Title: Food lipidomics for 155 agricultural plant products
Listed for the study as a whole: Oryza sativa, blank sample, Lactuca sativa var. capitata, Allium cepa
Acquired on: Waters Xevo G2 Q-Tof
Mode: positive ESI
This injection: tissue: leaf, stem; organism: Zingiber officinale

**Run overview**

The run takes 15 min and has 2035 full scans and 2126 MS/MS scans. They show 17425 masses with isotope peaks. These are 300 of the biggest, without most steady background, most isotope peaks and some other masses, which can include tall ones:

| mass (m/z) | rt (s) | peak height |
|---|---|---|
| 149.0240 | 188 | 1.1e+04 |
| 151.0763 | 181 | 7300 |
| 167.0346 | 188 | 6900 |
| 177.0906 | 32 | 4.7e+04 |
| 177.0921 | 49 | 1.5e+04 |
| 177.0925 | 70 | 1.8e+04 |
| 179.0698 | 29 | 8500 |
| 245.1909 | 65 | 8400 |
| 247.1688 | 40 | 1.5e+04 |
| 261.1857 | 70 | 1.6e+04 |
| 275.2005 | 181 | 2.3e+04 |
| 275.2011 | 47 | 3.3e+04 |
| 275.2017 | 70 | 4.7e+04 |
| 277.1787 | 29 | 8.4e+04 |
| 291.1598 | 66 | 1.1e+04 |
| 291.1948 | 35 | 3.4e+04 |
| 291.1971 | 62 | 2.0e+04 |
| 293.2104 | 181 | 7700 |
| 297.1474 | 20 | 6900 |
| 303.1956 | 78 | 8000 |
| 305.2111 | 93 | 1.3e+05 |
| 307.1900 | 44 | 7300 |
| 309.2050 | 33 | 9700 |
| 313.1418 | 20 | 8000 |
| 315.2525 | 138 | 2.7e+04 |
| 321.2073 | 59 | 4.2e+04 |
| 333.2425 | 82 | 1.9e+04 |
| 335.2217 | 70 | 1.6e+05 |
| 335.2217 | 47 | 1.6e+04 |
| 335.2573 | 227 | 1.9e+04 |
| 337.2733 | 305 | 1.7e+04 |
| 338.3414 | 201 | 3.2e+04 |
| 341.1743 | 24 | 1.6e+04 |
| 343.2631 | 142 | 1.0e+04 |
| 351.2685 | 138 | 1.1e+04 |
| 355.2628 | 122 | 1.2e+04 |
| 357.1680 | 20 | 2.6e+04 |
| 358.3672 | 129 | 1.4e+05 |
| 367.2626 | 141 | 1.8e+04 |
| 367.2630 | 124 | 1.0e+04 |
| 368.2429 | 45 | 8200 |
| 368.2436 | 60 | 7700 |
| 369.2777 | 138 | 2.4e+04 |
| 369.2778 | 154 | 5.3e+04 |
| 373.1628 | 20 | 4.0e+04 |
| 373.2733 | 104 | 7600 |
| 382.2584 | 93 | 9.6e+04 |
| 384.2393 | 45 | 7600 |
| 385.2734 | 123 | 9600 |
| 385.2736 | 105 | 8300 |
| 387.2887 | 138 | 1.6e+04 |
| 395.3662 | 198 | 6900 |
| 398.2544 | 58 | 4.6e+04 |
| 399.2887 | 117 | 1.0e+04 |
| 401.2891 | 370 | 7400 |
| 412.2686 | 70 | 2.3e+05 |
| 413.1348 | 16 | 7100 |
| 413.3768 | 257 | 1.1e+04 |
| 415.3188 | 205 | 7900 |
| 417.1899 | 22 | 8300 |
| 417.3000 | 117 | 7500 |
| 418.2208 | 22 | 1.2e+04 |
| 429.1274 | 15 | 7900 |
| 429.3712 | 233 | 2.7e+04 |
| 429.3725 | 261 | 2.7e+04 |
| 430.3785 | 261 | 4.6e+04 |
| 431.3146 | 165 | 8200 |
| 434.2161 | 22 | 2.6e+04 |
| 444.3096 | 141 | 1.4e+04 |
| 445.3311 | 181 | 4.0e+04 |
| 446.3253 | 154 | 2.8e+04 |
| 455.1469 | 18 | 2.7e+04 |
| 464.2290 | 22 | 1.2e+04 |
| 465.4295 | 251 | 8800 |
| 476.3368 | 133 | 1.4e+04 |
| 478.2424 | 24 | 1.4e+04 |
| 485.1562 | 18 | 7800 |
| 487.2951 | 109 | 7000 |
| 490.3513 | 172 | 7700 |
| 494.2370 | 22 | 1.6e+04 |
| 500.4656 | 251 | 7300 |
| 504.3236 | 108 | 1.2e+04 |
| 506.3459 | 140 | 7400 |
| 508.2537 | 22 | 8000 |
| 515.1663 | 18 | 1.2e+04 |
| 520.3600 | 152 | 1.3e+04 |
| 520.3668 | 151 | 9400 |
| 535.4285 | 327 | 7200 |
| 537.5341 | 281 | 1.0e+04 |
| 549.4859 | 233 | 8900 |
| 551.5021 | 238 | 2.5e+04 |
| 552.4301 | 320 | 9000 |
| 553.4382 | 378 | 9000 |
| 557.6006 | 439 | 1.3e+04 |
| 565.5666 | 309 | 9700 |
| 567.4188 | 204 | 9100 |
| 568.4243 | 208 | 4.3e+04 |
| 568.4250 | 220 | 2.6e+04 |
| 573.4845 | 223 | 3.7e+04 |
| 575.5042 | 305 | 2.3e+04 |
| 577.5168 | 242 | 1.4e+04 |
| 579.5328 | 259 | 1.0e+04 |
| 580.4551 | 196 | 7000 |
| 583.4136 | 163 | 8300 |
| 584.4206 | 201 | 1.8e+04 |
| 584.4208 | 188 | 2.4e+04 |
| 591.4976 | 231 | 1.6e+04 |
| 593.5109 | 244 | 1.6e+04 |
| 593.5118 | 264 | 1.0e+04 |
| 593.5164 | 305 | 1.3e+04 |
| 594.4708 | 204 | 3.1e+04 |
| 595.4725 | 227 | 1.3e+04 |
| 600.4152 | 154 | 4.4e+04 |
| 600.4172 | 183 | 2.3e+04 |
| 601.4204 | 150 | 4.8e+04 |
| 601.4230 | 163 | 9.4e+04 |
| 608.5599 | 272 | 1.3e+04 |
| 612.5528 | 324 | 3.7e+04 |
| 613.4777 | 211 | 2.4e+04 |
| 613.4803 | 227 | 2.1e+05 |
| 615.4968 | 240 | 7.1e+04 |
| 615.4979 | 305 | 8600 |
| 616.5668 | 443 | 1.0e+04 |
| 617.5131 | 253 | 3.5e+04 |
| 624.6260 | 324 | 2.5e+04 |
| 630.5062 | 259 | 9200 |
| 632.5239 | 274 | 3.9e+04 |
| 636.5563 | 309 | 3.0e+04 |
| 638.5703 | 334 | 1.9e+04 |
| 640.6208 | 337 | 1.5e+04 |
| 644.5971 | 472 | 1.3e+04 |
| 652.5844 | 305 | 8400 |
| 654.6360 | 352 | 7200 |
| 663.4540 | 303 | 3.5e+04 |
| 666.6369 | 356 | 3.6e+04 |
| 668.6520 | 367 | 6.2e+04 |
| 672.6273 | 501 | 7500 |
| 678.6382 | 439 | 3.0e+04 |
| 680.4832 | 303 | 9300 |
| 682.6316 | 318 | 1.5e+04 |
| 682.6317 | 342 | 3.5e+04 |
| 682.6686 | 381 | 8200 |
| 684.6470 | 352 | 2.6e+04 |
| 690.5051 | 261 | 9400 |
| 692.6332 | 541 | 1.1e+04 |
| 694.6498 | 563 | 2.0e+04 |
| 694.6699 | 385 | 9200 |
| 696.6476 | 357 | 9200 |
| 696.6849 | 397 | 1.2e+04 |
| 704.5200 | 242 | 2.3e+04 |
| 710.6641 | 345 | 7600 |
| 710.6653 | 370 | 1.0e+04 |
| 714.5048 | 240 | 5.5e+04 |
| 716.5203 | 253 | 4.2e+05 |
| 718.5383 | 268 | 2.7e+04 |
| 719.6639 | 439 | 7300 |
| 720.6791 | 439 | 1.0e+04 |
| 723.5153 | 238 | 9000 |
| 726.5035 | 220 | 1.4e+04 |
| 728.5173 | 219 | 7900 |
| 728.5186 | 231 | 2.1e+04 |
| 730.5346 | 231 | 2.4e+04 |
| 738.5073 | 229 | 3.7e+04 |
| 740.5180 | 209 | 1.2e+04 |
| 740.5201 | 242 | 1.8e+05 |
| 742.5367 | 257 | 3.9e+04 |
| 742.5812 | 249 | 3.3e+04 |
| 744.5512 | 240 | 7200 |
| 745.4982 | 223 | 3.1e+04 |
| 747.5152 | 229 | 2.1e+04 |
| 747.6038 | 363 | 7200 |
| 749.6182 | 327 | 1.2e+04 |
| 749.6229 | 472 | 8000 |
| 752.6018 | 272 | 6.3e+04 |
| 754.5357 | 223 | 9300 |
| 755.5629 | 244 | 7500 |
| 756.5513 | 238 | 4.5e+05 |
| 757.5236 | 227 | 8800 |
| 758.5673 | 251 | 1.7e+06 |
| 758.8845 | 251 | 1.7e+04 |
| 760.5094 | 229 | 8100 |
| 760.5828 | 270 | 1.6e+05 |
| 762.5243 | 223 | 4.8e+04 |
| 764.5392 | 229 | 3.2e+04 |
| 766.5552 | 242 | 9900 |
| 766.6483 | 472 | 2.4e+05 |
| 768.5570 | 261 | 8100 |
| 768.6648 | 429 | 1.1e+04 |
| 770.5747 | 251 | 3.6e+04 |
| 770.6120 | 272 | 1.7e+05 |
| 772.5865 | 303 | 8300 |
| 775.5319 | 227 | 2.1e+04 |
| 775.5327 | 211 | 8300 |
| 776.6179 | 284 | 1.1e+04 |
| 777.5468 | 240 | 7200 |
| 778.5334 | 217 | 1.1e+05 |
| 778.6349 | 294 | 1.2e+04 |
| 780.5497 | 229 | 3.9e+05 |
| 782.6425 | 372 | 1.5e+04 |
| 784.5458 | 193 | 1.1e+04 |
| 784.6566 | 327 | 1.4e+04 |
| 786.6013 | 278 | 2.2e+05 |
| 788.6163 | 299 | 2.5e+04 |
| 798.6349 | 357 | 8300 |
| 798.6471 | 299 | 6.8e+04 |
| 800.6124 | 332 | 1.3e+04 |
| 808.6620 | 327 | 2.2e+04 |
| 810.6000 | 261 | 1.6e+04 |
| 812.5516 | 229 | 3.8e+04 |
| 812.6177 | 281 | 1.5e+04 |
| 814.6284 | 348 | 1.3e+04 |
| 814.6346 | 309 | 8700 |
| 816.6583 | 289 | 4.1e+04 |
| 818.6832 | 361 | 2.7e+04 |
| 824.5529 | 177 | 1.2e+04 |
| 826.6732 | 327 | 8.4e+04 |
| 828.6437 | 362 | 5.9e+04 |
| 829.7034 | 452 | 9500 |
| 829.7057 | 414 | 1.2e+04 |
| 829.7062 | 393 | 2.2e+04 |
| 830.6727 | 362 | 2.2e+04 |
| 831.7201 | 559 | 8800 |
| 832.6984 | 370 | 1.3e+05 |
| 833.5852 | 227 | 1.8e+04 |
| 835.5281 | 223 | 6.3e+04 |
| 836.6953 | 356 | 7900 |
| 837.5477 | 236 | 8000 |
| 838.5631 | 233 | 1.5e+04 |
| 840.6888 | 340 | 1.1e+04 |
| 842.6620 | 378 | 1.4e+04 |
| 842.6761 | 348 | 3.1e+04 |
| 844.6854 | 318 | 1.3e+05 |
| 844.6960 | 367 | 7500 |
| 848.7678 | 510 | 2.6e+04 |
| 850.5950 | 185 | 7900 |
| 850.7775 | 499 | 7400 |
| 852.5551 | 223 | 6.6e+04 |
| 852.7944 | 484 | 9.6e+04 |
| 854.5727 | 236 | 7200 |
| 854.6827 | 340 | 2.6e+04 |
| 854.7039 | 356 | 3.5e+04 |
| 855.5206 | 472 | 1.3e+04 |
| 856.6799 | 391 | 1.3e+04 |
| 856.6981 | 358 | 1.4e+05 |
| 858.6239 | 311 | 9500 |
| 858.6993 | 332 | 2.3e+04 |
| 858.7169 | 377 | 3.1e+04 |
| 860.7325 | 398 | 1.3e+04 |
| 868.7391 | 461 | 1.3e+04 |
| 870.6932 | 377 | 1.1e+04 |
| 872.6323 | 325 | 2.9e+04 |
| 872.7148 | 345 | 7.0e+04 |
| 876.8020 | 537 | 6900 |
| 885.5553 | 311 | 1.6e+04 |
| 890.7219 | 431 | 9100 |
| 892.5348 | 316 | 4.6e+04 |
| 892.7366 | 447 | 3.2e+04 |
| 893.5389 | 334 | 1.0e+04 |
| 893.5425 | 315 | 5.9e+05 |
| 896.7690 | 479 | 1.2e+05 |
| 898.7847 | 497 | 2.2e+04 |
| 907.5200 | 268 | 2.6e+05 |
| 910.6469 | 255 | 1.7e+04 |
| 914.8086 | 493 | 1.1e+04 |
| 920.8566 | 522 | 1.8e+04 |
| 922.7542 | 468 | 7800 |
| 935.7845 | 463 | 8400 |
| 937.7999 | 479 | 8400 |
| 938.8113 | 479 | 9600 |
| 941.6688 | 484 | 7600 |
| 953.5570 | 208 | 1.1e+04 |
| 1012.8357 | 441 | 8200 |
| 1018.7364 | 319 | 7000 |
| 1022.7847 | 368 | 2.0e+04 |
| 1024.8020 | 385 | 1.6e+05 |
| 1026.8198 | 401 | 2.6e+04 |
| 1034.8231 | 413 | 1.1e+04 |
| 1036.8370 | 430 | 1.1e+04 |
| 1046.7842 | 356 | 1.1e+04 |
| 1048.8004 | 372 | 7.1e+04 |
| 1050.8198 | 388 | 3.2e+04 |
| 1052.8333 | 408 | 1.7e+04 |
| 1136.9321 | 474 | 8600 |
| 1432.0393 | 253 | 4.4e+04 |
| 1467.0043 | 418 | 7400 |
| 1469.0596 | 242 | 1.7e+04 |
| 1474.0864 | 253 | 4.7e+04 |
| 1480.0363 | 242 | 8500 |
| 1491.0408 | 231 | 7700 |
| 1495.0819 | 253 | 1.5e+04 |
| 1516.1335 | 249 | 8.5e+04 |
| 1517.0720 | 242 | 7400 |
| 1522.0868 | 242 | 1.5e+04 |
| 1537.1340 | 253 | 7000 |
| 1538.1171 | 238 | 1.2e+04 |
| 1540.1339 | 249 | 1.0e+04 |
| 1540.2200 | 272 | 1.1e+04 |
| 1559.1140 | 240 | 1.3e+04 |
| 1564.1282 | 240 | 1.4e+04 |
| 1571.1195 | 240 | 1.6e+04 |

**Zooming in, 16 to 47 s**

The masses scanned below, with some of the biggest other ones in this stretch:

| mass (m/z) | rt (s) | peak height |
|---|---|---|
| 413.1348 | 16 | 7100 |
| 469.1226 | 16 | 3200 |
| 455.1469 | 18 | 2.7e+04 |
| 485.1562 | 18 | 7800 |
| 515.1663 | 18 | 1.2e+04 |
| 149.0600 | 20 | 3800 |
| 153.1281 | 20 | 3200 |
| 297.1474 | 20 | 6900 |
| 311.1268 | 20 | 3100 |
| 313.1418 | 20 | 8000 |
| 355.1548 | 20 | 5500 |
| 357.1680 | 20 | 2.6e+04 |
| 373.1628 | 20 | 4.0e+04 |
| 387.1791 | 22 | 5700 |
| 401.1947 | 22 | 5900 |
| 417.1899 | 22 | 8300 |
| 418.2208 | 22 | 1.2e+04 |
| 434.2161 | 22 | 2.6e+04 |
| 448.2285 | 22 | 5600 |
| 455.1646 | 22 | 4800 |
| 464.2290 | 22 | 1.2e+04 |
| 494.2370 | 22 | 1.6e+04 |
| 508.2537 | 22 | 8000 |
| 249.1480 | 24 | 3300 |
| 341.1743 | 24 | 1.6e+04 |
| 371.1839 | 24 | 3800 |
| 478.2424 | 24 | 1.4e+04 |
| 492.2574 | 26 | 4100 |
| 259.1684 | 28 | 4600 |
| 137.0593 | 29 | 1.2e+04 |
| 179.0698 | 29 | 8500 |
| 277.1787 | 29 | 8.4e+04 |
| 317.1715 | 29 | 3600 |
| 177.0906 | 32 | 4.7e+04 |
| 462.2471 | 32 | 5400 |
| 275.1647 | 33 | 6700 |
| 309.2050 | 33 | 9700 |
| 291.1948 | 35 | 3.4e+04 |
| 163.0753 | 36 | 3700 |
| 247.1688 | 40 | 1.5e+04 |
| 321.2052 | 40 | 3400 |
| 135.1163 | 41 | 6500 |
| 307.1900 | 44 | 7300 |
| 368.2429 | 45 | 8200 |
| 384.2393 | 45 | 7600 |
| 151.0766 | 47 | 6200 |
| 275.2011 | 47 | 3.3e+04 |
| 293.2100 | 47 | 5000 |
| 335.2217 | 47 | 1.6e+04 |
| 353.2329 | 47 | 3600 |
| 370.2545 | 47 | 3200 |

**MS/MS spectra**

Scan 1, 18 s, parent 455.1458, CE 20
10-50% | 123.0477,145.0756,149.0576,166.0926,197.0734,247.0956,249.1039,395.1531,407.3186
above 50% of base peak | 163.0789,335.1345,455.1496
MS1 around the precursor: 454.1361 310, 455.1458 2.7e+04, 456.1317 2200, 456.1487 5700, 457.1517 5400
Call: Ion formula C23H28KO7+; adduct and structure open. Another ion of the same compound would help confirm this. Much of the strong signal is not assigned to this ion.

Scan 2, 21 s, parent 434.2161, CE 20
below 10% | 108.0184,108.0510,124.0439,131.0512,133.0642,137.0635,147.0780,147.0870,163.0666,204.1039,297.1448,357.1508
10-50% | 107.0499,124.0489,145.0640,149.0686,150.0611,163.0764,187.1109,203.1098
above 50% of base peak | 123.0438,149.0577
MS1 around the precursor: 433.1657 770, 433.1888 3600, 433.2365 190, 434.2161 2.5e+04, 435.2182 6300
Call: Ion formula C23H32NO7+; adduct and structure open. Another ion of the same compound would help confirm this. Confidence 0.95.
Fragment ions: 107.0499 C7H7O+ | 123.0438 C7H7O2+ | 133.0642 C9H9O+ | 145.0640 C10H9O+ | 163.0764 C10H11O2+ | 187.1109 C13H15O+

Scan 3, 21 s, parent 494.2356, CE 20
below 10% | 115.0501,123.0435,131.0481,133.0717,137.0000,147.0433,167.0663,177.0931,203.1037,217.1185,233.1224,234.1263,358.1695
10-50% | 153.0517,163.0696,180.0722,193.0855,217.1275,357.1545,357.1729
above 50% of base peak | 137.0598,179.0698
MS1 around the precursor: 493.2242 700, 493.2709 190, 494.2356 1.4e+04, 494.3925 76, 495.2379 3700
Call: Tentatively COc1cc(CCC(CC(CCc2cc(O)c(O)c(OC)c2)OC(C)=O)OC(C)=O)ccc1O or a related isomer (C25H32O9, [M+NH4]+). Confidence 0.52. Class: Diarylheptanoids.
Fragment ions: 123.0435 C7H7O2+ | 131.0481 C9H7O+ | 137.0598 C8H9O2+ | 147.0433 C9H7O2+ | 179.0698 C10H11O3+ | 193.0855 C11H13O3+ | 357.1545 C17H25O8+ | 357.1729 C24H23NO2+•
Possible structures for C25H32O9 [M+NH4]+ (probability): 39% COc1cc(CCC(CC(CCc2cc(O)c(O)c(OC)c2)OC(C)=O)OC(C)=O)ccc1O | 61% not listed

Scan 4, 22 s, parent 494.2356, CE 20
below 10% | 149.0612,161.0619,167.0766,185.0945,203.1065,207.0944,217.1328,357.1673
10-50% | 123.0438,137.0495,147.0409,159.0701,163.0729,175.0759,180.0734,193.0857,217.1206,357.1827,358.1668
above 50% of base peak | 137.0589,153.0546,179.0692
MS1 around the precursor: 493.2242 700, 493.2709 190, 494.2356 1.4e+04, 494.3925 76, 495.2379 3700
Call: Ion formula C25H36NO9+; adduct and structure open. Confidence 0.99. Class: Diarylheptanoids.
Fragment ions: 123.0438 C7H7O2+ | 137.0589 C8H9O2+ | 153.0546 C8H9O3+ | 175.0759 C11H11O2+ | 179.0692 C10H11O3+ | 193.0857 C11H13O3+ | 203.1065 C13H15O2+ | 357.1673 C21H25O5+ | 358.1668 C20H24NO5+

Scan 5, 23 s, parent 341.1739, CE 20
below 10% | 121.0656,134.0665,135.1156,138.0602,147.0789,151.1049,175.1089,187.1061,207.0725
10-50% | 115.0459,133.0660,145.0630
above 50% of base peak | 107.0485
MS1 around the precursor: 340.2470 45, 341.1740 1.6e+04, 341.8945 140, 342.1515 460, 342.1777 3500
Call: Ion formula C21H25O4+; adduct and structure open. Confidence 0.94.
Fragment ions: 107.0485 C7H7O+ | 121.0656 C8H9O+

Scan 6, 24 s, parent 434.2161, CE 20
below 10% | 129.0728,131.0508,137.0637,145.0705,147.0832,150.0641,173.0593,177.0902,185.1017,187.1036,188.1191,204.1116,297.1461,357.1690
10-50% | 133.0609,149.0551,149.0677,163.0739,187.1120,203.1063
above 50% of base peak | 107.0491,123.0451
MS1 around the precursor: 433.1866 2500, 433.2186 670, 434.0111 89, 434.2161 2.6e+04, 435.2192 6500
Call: Ion formula C23H32NO7+; adduct and structure open. Confidence 1.00. Class: Diarylheptanoids.
Fragment ions: 107.0491 C7H7O+ | 123.0451 C7H7O2+ | 173.0593 C11H9O2+ | 177.0902 C11H13O2+ | 187.1120 C13H15O+ | 203.1063 C13H15O2+ | 357.1690 C21H25O5+ (C2H7NO2 lost)

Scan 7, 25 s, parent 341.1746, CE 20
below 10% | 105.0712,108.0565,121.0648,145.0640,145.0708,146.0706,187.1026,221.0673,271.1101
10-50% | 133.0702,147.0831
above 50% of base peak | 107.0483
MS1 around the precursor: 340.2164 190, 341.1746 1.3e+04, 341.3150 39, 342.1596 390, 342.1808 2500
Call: Ion formula C21H25O4+; adduct and structure open. Confidence 0.96.
Fragment ions: 107.0483 C7H7O+ | 145.0640 C10H9O+ | 271.1101 C20H15O+

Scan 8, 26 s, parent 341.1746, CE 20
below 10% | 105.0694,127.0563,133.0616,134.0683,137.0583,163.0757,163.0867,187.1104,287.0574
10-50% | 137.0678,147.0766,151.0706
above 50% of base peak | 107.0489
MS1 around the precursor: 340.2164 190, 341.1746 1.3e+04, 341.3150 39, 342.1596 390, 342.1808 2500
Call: Ion formula C21H25O4+; adduct and structure open. Confidence 0.95.
Fragment ions: 105.0694 C8H9+ | 107.0489 C7H7O+ | 163.0757 C10H11O2+

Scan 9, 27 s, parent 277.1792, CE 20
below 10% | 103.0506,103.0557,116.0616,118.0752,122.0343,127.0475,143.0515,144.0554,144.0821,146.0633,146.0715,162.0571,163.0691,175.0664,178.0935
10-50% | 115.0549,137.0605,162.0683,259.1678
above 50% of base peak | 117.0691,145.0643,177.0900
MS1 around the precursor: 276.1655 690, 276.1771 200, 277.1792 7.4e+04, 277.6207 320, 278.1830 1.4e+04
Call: Ion formula C17H25O3+; adduct and structure open. Confidence 1.00. Class: Phenols.
Fragment ions: 115.0549 C9H7+ | 117.0691 C9H9+ | 137.0605 C8H9O2+ | 145.0643 C10H9O+ | 162.0683 C10H10O2+• | 177.0900 C11H13O2+ | 259.1678 C17H23O2+ (H2O lost)

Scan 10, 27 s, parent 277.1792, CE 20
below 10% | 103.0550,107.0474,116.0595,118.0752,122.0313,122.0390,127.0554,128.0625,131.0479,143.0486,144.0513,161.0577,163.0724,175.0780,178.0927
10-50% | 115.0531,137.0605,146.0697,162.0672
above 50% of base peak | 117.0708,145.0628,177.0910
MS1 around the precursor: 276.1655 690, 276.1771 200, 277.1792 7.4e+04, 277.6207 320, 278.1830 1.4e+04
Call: Ion formula C17H25O3+; adduct and structure open. Another ion of the same compound would help confirm this. Confidence 0.93.
Fragment ions: 117.0708 C9H9+ | 137.0605 C8H9O2+ | 143.0486 C10H7O+ | 162.0672 C10H10O2+• | 177.0910 C11H13O2+

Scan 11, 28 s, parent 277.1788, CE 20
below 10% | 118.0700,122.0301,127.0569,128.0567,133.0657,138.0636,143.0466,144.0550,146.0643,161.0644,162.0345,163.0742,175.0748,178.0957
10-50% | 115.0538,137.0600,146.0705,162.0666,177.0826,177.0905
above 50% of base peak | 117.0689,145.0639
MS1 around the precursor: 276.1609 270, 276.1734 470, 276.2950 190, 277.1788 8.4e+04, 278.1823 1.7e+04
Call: Ion formula C17H25O3+; adduct and structure open. Confidence 1.00.
Fragment ions: 115.0538 C9H7+ | 117.0689 C9H9+ | 133.0657 C9H9O+ | 137.0600 C8H9O2+ | 145.0639 C10H9O+ | 162.0666 C10H10O2+• | 177.0905 C11H13O2+

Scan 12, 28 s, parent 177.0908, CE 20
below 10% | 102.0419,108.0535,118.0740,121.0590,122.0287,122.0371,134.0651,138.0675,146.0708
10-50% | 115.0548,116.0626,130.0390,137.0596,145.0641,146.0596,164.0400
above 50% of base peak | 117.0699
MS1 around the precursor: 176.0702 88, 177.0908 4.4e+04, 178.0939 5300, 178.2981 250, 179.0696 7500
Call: Comes out with scan 9, which has this ion among its fragments, so it may be a piece formed before the scan. Without that clue: Ion formula C11H13O2+; adduct and structure open. Confidence 1.00.
Fragment ions: 115.0548 C9H7+ (C2H6O2 lost) | 116.0626 C9H8+• | 117.0699 C9H9+ (C2H4O2 lost) | 137.0596 C8H9O2+ (C3H4 lost) | 145.0641 C10H9O+ (CH4O lost)
Possible structures for C11H12O2 [M+H]+ (probability): 11% 4-buta-1,3-dienyl-2-methoxyphenol, C=CC=Cc1ccc(O)c(OC)c1 | 89% not listed

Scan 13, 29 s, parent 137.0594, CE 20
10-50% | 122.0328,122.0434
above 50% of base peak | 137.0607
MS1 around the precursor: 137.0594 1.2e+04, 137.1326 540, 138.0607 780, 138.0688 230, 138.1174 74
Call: Comes out with scan 9, which has this ion among its fragments, so it may be a piece formed before the scan. Without that clue: Ion formula probably C8H9O2+. This scan alone may not settle the call.

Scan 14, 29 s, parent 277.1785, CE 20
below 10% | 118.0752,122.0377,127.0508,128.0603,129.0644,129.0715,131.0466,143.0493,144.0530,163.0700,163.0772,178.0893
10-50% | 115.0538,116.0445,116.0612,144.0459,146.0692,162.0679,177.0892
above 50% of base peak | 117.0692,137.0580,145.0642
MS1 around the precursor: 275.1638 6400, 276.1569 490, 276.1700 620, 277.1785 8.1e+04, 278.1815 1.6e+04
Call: Ion formula C17H25O3+; adduct and structure open. Another ion of the same compound would help confirm this. Confidence 0.91.
Fragment ions: 115.0538 C9H7+ | 116.0612 C9H8+• | 117.0692 C9H9+ | 143.0493 C10H7O+ | 145.0642 C10H9O+ | 162.0679 C10H10O2+•

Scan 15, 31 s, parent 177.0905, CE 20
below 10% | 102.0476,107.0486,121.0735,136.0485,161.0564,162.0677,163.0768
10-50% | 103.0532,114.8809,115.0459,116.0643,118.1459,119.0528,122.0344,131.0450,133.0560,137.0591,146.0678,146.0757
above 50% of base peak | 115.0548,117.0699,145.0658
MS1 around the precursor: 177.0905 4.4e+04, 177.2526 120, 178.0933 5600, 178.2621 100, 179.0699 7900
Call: Appears at about the same time as scan 9, whose fragments include this mass, so it may be a piece formed before the scan. Going by this scan only: Ion C11H13O2+, likely [M+H]+ of C11H12O2; structure open. This scan alone may not settle the call. Confidence 0.73.
Fragment ions: 103.0532 C8H7+ (C3H6O2 lost) | 107.0486 C7H7O+ (C4H6O lost) | 115.0548 C9H7+ (C2H6O2 lost) | 117.0699 C9H9+ (C2H4O2 lost) | 137.0591 C8H9O2+ (C3H4 lost) | 145.0658 C10H9O+ (CH4O lost)

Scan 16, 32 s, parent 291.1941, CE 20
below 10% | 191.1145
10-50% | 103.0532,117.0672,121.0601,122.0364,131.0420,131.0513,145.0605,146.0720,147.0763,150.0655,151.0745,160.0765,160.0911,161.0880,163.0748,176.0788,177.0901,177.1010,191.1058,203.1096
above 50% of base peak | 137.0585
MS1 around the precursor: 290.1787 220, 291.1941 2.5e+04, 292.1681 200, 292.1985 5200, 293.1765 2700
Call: Ion formula C18H27O3+; adduct and structure open.

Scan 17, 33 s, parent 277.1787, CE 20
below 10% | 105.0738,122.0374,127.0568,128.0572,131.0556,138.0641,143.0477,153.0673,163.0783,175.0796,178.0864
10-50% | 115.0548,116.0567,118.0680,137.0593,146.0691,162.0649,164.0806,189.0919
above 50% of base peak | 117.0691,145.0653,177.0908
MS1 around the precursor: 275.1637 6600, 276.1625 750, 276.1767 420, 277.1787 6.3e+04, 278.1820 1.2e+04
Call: Ion formula C17H25O3+; adduct and structure open. Another ion of the same compound would help confirm this. Confidence 0.95.
Fragment ions: 115.0548 C9H7+ | 117.0691 C9H9+ | 137.0593 C8H9O2+ | 145.0653 C10H9O+ | 177.0908 C11H13O2+ | 189.0919 C12H13O2+ (C5H12O lost)

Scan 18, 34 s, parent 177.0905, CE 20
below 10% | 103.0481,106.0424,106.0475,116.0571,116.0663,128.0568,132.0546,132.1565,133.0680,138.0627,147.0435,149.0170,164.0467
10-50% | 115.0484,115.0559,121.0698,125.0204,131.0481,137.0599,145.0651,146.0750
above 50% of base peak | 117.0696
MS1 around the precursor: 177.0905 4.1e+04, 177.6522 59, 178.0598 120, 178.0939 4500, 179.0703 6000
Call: Appears at about the same time as scan 9, whose fragments include this mass, so it may be a piece broken off in the ion source. Without that clue: Ion formula C11H13O2+; adduct and structure open. Confidence 0.99.
Fragment ions: 117.0696 C9H9+ (C2H4O2 lost) | 131.0481 C9H7O+ (C2H6O lost) | 137.0599 C8H9O2+ (C3H4 lost) | 145.0651 C10H9O+ (CH4O lost)

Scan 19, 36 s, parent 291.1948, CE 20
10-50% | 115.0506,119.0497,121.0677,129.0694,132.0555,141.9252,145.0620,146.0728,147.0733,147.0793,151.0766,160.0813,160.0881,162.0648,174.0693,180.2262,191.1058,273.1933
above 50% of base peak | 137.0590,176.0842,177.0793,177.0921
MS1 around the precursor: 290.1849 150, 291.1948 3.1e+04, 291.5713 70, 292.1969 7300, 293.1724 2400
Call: Ion formula C18H27O3+; adduct and structure open. Confidence 0.98.
Fragment ions: 119.0497 C8H7O+ | 129.0694 C10H9+ | 137.0590 C8H9O2+ | 146.0728 C10H10O+• | 160.0881 C11H12O+• | 176.0842 C11H12O2+• | 177.0921 C11H13O2+ | 191.1058 C12H15O2+
Possible structures (probability): 19% 5-hydroxy-1-(4-hydroxy-3-methoxyphenyl)undecan-3-one, CCCCCCC(O)CC(=O)CCc1ccc(O)c(OC)c1 as [M+H-H2O]+ | 3% COc1ccc(OC)c2c1CCCC2C(=O)CCC(C)C as [M+H]+ | 78% not listed

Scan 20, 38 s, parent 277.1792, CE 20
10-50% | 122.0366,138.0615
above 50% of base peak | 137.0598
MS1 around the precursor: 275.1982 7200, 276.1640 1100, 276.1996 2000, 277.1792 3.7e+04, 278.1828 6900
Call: Ion formula C17H25O3+; adduct and structure open. Confidence 1.00.
Fragment ions: 122.0366 C7H6O2+• | 137.0598 C8H9O2+

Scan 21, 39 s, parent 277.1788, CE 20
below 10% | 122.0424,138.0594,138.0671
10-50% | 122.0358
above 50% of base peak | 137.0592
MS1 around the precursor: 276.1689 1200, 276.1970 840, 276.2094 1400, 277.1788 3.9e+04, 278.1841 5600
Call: Ion formula C17H25O3+; adduct and structure open. Confidence 1.00. Class: Phenols.
Fragment ions: 122.0358 C7H6O2+• | 137.0592 C8H9O2+

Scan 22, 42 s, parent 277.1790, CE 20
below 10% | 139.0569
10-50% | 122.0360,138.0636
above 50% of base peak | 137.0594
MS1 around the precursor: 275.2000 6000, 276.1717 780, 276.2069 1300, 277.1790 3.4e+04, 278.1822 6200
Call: Ion formula C17H25O3+; adduct and structure open. Confidence 1.00.
Fragment ions: 122.0360 C7H6O2+• | 137.0594 C8H9O2+

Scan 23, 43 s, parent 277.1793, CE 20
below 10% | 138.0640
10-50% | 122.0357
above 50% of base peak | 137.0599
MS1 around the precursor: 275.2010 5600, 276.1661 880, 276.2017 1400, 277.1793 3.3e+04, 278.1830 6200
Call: Ion formula C17H25O3+; adduct and structure open. Confidence 1.00.
Fragment ions: 122.0357 C7H6O2+• | 137.0599 C8H9O2+

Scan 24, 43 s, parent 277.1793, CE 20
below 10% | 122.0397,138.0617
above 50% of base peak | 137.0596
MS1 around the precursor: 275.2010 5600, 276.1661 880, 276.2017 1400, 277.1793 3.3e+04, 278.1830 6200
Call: Ion formula C17H25O3+; adduct and structure open. Confidence 1.00.
Fragment ions: 137.0596 C8H9O2+

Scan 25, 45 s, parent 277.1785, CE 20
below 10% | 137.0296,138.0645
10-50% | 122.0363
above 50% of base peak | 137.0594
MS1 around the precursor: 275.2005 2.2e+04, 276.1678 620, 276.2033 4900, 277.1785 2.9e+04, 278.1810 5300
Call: Ion formula C17H25O3+; adduct and structure open. This scan alone may not settle the call. Confidence 0.96.
Fragment ions: 122.0363 C7H6O2+• | 137.0594 C8H9O2+
Possible structures for C17H26O4 [M+H-H2O]+ (probability): 34% 6-gingerol, CCCCCC(O)CC(=O)CCc1ccc(OC)c(O)c1 | 66% not listed

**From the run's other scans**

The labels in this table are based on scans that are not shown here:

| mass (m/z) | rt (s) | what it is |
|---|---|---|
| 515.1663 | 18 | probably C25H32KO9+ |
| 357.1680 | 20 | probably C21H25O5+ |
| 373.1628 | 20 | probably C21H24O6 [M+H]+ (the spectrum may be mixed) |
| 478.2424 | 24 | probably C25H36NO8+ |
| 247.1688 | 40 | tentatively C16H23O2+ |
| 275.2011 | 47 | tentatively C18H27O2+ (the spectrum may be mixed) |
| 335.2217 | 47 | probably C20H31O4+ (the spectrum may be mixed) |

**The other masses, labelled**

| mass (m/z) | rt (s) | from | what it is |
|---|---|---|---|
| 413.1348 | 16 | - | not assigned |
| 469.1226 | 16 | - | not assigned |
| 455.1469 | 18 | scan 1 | probably C23H28KO7+ (the spectrum may be mixed) |
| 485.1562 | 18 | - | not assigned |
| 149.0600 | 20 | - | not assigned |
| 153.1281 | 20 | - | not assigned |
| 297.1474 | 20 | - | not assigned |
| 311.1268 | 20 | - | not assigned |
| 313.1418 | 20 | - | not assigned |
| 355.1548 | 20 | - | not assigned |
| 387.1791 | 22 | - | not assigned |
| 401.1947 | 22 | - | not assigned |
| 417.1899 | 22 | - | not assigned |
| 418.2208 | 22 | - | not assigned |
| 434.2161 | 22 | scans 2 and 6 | probably C23H32NO7+ |
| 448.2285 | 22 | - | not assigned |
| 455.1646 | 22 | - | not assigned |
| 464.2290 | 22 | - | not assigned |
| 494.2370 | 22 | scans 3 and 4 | tentatively COc1cc(CCC(CC(CCc2cc(O)c(O)c(OC)c2)OC(C)=O)OC(C)=O)ccc1O or an isomer, C25H32O9 [M+NH4]+ |
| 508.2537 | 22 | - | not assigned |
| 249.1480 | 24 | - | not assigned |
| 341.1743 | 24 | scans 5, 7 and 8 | C21H25O4+ |
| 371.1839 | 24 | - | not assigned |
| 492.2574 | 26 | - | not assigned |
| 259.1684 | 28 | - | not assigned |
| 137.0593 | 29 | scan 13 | tentatively C8H9O2+ |
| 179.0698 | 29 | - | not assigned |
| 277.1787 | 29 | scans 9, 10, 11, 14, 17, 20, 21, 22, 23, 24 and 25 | C17H25O3+ |
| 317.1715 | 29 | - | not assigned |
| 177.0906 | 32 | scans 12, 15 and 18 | probably C11H12O2 [M+H]+ |
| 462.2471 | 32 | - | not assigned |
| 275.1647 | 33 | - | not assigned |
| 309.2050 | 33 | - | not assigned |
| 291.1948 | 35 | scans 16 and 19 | probably C18H27O3+ |
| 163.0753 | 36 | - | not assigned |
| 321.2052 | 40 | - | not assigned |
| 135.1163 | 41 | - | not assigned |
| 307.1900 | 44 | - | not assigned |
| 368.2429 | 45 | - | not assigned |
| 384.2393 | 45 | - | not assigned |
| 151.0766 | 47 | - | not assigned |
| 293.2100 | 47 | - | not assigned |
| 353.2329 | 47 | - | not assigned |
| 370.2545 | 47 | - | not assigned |